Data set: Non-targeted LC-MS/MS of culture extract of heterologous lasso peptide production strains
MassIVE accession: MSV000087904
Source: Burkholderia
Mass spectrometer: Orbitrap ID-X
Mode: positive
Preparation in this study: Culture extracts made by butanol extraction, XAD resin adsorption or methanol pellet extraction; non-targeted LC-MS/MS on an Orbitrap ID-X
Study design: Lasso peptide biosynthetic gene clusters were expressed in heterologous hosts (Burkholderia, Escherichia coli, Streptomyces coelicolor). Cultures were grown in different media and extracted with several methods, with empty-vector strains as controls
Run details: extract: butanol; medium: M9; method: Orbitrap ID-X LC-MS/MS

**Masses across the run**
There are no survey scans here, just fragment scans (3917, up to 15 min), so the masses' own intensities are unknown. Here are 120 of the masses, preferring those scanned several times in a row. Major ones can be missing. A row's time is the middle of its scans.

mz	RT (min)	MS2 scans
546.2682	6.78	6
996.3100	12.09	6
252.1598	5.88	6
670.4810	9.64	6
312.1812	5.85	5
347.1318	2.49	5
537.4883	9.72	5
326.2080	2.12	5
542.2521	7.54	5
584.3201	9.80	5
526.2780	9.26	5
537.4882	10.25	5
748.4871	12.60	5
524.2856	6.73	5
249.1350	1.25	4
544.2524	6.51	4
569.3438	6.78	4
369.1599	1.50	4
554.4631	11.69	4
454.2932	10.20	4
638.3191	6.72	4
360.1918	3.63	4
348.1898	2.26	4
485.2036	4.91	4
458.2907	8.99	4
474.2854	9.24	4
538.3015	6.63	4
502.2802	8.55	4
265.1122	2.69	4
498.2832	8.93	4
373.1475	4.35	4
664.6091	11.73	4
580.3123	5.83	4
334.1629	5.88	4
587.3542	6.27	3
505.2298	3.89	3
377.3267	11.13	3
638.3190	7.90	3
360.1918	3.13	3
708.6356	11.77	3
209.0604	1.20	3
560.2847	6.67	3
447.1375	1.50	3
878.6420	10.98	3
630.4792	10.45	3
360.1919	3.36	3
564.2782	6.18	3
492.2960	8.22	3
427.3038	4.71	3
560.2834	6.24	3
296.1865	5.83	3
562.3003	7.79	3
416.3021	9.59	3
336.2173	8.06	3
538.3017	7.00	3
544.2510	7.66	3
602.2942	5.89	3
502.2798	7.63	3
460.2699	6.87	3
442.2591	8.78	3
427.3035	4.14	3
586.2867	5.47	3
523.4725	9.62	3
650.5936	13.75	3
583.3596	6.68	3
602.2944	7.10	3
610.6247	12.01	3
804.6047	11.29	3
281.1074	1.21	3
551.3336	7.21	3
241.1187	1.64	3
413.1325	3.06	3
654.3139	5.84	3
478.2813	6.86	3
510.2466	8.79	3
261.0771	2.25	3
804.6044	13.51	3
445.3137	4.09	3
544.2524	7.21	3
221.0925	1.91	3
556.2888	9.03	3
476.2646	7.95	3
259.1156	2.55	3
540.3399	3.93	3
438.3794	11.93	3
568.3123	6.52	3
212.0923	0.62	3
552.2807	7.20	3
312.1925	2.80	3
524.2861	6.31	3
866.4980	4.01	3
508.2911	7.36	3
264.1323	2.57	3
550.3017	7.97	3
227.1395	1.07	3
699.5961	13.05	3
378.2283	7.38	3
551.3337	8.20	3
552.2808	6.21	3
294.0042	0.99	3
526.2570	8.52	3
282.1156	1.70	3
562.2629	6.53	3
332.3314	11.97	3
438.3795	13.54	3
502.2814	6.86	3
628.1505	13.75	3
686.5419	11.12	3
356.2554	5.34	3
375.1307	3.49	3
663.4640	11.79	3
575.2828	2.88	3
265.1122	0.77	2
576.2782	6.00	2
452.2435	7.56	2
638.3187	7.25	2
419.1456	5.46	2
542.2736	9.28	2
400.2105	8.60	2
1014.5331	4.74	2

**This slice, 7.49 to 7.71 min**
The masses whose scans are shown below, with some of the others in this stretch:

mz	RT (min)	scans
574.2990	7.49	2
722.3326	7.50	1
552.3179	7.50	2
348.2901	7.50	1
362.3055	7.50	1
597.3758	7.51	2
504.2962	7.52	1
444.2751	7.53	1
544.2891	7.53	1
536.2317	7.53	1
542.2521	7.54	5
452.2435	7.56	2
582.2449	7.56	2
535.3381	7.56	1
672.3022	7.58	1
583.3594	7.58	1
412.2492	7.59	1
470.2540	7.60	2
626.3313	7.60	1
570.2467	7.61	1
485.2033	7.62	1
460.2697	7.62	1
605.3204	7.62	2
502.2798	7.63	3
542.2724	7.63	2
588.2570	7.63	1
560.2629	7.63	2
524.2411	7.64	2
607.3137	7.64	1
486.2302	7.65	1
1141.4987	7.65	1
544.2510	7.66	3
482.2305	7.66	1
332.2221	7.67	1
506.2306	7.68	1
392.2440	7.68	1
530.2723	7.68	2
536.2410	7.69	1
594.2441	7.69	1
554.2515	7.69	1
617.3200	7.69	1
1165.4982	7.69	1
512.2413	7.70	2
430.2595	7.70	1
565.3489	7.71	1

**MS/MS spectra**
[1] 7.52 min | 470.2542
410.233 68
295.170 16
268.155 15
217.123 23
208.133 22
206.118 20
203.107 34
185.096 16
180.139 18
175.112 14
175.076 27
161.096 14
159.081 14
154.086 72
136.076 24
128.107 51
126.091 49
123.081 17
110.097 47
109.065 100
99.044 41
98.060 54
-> Assigned product ions: 410.233 C25H32NO4+, 154.086 C8H12NO2+, 128.107 C7H14NO+, 126.091 C7H12NO+, 109.065 C7H9O+, 98.060 C5H8NO+. The ion is C27H36NO6+. (p = 0.99)

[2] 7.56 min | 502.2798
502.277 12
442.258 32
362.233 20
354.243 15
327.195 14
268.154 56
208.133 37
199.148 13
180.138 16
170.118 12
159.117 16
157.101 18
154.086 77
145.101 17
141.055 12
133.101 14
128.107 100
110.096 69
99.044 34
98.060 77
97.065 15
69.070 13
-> Peaks explained: 268.154 C14H22NO4+, 208.133 C12H18NO2+, 154.086 C8H12NO2+, 128.107 C7H14NO+, 110.096 C7H12N+, 98.060 C5H8NO+. The ion is C28H40NO7+. (p = 1.00)

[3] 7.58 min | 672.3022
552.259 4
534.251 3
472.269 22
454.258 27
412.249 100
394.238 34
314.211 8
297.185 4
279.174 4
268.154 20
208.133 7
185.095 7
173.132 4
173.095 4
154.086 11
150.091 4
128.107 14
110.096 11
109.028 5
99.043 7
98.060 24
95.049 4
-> Fragment formulas: 472.269 C27H38NO6+, 454.258 C27H36NO5+, 412.249 C25H34NO4+, 394.238 C25H32NO3+, 268.154 C14H22NO4+, 98.060 C5H8NO+. Best ion formula, uncertain: C35H46NO12+. (p = 0.57)

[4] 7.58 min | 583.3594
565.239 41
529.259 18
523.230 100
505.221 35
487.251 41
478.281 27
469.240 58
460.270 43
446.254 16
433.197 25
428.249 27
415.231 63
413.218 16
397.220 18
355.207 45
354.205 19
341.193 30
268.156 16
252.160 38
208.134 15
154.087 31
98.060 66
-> Low-mass fragments fit 154.087 C8H12NO2+, 98.060 C5H8NO+.

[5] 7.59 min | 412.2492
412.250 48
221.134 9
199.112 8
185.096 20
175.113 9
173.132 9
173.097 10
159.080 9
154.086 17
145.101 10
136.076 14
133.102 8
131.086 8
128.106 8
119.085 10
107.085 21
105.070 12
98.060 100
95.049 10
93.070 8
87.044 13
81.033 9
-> Assigned product ions: 185.096 C13H13O+, 107.085 C8H11+, 98.060 C5H8NO+. The ion is C25H34NO4+. Possibly formed in the source. (p = 0.98)

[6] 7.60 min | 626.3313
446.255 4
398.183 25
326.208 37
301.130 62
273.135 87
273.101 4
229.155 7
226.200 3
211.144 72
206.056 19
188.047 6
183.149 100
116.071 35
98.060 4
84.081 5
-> Assigned product ions: 273.135 C14H17N4O2+, 183.149 C10H19N2O+. Likely formula C31H43N7O7 ([M+H]+, ion C31H44N7O7+). (p = 0.81)

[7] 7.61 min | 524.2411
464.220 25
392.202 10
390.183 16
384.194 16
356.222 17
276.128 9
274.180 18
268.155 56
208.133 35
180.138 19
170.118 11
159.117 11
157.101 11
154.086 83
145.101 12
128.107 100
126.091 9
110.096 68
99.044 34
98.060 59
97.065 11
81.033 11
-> Fragments: 268.155 C14H22NO4+, 208.133 C12H18NO2+, 154.086 C8H12NO2+, 128.107 C7H14NO+, 110.096 C7H12N+, 98.060 C5H8NO+. The ion is C27H39ClNO7+. (p = 0.97)

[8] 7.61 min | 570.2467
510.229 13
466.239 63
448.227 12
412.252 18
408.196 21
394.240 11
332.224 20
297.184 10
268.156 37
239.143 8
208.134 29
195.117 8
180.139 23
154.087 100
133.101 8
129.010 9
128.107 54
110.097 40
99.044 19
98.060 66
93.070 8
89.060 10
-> Assigned product ions: 154.087 C8H12NO2+, 98.060 C5H8NO+. Likely formula C28H40ClNO9 ([M+H]+, ion C28H41ClNO9+). (p = 0.82)

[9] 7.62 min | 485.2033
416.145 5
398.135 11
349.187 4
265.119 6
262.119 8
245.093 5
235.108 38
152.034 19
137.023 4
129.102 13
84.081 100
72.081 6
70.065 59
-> Peaks explained: 84.081 C5H10N+, 70.065 C4H8N+. Best ion formula, uncertain: C24H29N4O7+. (p = 0.53)

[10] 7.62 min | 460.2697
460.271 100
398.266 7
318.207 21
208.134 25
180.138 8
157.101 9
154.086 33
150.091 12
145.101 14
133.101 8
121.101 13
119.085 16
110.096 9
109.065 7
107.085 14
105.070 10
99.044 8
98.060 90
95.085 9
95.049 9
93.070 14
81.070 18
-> Assigned product ions: 318.207 C19H28NO3+, 208.134 C12H18NO2+, 154.086 C8H12NO2+, 98.060 C5H8NO+. The ion is C26H38NO6+. (p = 1.00)

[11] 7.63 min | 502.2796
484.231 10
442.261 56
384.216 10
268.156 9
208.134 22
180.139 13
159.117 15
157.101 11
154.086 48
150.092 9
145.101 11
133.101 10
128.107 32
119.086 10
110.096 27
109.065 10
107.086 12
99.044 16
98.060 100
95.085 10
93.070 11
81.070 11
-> Assigned product ions: 442.261 C26H36NO5+, 154.086 C8H12NO2+, 128.107 C7H14NO+, 98.060 C5H8NO+. Likely formula C28H41NO8 ([M+H-H2O]+, ion C28H40NO7+). (p = 0.76).
Structure candidates for C28H41NO8 [M+H-H2O]+, most likely first: Thailanstatin D, CC(=O)OC(C)C=CC(=O)NC1CC(C)C(CC=C(C)C=CC2CC3(CO3)CC(CC(=O)O)O2)OC1C, p=0.19 | CC(=O)OC(C)C=CC(=O)NC1CC(C)C(CC=C(C)C=CC2OC(CC=O)CC3(CO3)C2O)OC1C, p=0.07 | Spliceostatin D, C=C1CC(CC(=O)O)OC(C=CC(C)=CCC2OC(C)C(NC(=O)C=CC(C)OC(C)=O)CC2C)C1O, p=0.06 | other, p=0.68

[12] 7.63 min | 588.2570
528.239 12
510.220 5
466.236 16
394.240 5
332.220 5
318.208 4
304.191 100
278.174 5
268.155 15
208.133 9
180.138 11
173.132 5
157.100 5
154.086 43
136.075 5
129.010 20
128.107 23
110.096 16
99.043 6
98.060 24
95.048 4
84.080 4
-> Best ion formula, uncertain: C28H43ClNO10+. Another ion of the same compound would help confirm this. (p = 0.82)

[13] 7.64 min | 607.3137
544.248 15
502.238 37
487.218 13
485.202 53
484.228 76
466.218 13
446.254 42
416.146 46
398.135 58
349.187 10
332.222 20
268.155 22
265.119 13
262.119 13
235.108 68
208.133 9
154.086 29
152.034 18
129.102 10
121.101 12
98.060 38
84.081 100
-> Best ion formula, uncertain: C33H43N4O7+. (p = 0.51)

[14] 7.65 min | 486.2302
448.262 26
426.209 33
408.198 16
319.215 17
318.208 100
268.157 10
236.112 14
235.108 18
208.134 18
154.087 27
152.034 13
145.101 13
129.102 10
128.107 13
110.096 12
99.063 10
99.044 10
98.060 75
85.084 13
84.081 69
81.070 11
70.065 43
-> Precursor loses C2H4O2 to 426.209. Low-mass fragments fit 154.087 C8H12NO2+, 128.107 C7H14NO+, 98.060 C5H8NO+, 84.081 C5H10N+, 70.065 C4H8N+. Possible markers: 84.081 (lysine or pipecolate immonium), 70.065 (proline immonium).

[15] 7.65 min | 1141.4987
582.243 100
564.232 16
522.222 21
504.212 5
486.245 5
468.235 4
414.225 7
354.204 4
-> The ion is C54H84Cl2N2NaO18+. Another ion of the same compound would help confirm this. Some main peaks are unassigned, so the spectrum may be mixed.

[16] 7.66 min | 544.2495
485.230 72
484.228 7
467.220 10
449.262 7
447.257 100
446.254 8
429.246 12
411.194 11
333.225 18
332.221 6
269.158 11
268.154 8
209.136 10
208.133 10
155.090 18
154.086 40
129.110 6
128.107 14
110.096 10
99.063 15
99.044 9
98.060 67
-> Low-mass fragments fit 154.086 C8H12NO2+, 128.107 C7H14NO+, 110.096 C7H12N+, 99.044 C5H7O2+, 98.060 C5H8NO+.

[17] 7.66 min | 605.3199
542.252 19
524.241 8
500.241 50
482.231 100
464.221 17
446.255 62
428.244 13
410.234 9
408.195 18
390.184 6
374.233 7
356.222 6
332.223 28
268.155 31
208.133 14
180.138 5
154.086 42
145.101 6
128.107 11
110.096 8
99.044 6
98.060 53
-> Low-mass fragments fit 154.086 C8H12NO2+, 145.101 C11H13+, 128.107 C7H14NO+, 110.096 C7H12N+, 98.060 C5H8NO+.

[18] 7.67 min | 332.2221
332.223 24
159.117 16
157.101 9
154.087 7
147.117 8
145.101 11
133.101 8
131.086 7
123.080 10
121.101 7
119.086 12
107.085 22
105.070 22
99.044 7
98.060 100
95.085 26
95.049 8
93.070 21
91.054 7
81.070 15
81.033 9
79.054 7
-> The ion is C20H30NO3+. (p = 1.00)

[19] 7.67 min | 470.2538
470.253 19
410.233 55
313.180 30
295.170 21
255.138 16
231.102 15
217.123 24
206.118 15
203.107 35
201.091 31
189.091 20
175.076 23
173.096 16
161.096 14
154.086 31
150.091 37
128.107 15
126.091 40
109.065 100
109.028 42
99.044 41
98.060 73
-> Fragment formulas: 410.233 C25H32NO4+, 109.065 C7H9O+, 98.060 C5H8NO+. The ion is C27H36NO6+. (p = 0.99)

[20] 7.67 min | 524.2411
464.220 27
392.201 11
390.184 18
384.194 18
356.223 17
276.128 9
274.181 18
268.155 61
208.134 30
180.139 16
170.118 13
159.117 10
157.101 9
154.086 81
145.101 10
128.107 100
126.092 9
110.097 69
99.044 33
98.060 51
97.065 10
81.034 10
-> Fragment formulas: 268.155 C14H22NO4+, 154.086 C8H12NO2+, 128.107 C7H14NO+, 110.097 C7H12N+, 99.044 C5H7O2+, 98.060 C5H8NO+. The ion is C27H39ClNO7+. (p = 0.97)

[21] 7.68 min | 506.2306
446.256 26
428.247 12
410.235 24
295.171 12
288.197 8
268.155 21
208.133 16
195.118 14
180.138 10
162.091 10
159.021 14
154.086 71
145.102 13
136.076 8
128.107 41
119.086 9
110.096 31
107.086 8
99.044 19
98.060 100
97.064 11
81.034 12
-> The ion is C27H37ClNO6+. Another ion of the same compound would help confirm this. (p = 0.93)

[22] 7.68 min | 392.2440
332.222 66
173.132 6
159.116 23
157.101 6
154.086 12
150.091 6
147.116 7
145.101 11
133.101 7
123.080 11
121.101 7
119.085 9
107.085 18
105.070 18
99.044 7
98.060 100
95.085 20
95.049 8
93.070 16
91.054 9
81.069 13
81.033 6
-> Fragment formulas: 332.222 C20H30NO3+, 159.116 C12H15+, 107.085 C8H11+, 105.070 C8H9+, 98.060 C5H8NO+, 95.085 C7H11+. The ion is C22H34NO5+. (p = 1.00)

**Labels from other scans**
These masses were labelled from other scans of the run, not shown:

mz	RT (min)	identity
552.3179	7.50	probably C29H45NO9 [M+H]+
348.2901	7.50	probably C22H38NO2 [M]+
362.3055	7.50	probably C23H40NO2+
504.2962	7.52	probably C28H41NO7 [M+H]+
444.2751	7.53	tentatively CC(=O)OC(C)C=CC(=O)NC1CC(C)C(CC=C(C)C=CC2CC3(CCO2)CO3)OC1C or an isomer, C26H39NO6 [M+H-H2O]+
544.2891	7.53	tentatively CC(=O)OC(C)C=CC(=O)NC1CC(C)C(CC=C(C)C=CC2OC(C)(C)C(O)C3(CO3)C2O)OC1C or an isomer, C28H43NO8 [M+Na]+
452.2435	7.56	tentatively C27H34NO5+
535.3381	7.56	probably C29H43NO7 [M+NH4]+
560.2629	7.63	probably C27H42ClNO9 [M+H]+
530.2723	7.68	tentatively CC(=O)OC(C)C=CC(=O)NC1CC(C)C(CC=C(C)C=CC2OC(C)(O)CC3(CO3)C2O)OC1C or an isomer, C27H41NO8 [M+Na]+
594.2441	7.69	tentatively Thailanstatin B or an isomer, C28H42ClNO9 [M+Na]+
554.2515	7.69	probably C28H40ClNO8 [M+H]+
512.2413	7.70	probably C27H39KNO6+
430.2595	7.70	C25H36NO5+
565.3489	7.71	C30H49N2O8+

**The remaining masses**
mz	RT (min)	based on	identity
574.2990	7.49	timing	probably [M+Na]+ of the molecule that gives 552.3179 (C29H45NO9)
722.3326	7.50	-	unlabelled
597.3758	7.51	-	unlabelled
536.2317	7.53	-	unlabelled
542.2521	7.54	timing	probably [M+K]+ of the molecule that gives 504.2962 (C28H41NO7)
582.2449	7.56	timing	probably [M+Na]+ of the molecule that gives 560.2629 (C27H42ClNO9)
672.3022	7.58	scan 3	tentatively C35H46NO12+
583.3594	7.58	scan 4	unlabelled
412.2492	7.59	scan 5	C25H34NO4+
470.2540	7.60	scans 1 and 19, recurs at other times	C27H36NO6+ (perhaps background, or a peak's tail)
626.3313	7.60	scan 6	probably C31H43N7O7 [M+H]+
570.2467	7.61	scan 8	probably C28H40ClNO9 [M+H]+
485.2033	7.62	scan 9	tentatively C24H29N4O7+
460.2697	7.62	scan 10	C26H38NO6+
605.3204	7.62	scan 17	unlabelled
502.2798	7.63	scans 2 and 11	probably C28H41NO8 [M+H-H2O]+
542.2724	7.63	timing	probably [M+Na]+ of the molecule that gives 502.2798 (C28H41NO8)
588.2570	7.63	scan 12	tentatively C28H43ClNO10+
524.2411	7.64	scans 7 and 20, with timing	probably [M+H-2H2O]+ of the molecule that gives 560.2629 (C27H42ClNO9)
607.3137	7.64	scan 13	tentatively C33H43N4O7+
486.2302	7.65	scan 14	unlabelled
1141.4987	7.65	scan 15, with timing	probably [2M+Na]+ of the molecule that gives 560.2629 (C27H42ClNO9)
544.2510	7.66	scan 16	unlabelled
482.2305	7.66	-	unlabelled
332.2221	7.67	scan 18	C20H30NO3+
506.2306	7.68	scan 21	probably C27H37ClNO6+
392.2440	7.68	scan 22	C22H34NO5+
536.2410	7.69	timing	probably [M+H-H2O]+ of the molecule that gives 554.2515 (C28H40ClNO8)
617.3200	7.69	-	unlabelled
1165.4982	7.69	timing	probably [2M+Na]+ of the molecule that gives 594.2441 (tentatively Thailanstatin B or an isomer)

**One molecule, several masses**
- At 7.50 min, 2 masses probably come from one molecule, C29H45NO9: 552.3179 [M+H]+ and 574.2990 [M+Na]+.
- At 7.52 min, 2 masses probably come from one molecule, C28H41NO7: 504.2962 [M+H]+ and 542.2521 [M+K]+.
- At 7.63 min, 2 masses probably come from one molecule, C28H41NO8: 502.2798 [M+H-H2O]+ and 542.2724 [M+Na]+.
- At 7.63 min, 4 masses probably come from one molecule, C27H42ClNO9: 560.2629 [M+H]+, 582.2449 [M+Na]+, 524.2411 [M+H-2H2O]+ and 1141.4987 [2M+Na]+.
- At 7.69 min, 2 masses probably come from one molecule, tentatively Thailanstatin B or an isomer (C28H42ClNO9): 594.2441 [M+Na]+ and 1165.4982 [2M+Na]+.
- At 7.69 min, 2 masses probably come from one molecule, C28H40ClNO8: 554.2515 [M+H]+ and 536.2410 [M+H-H2O]+.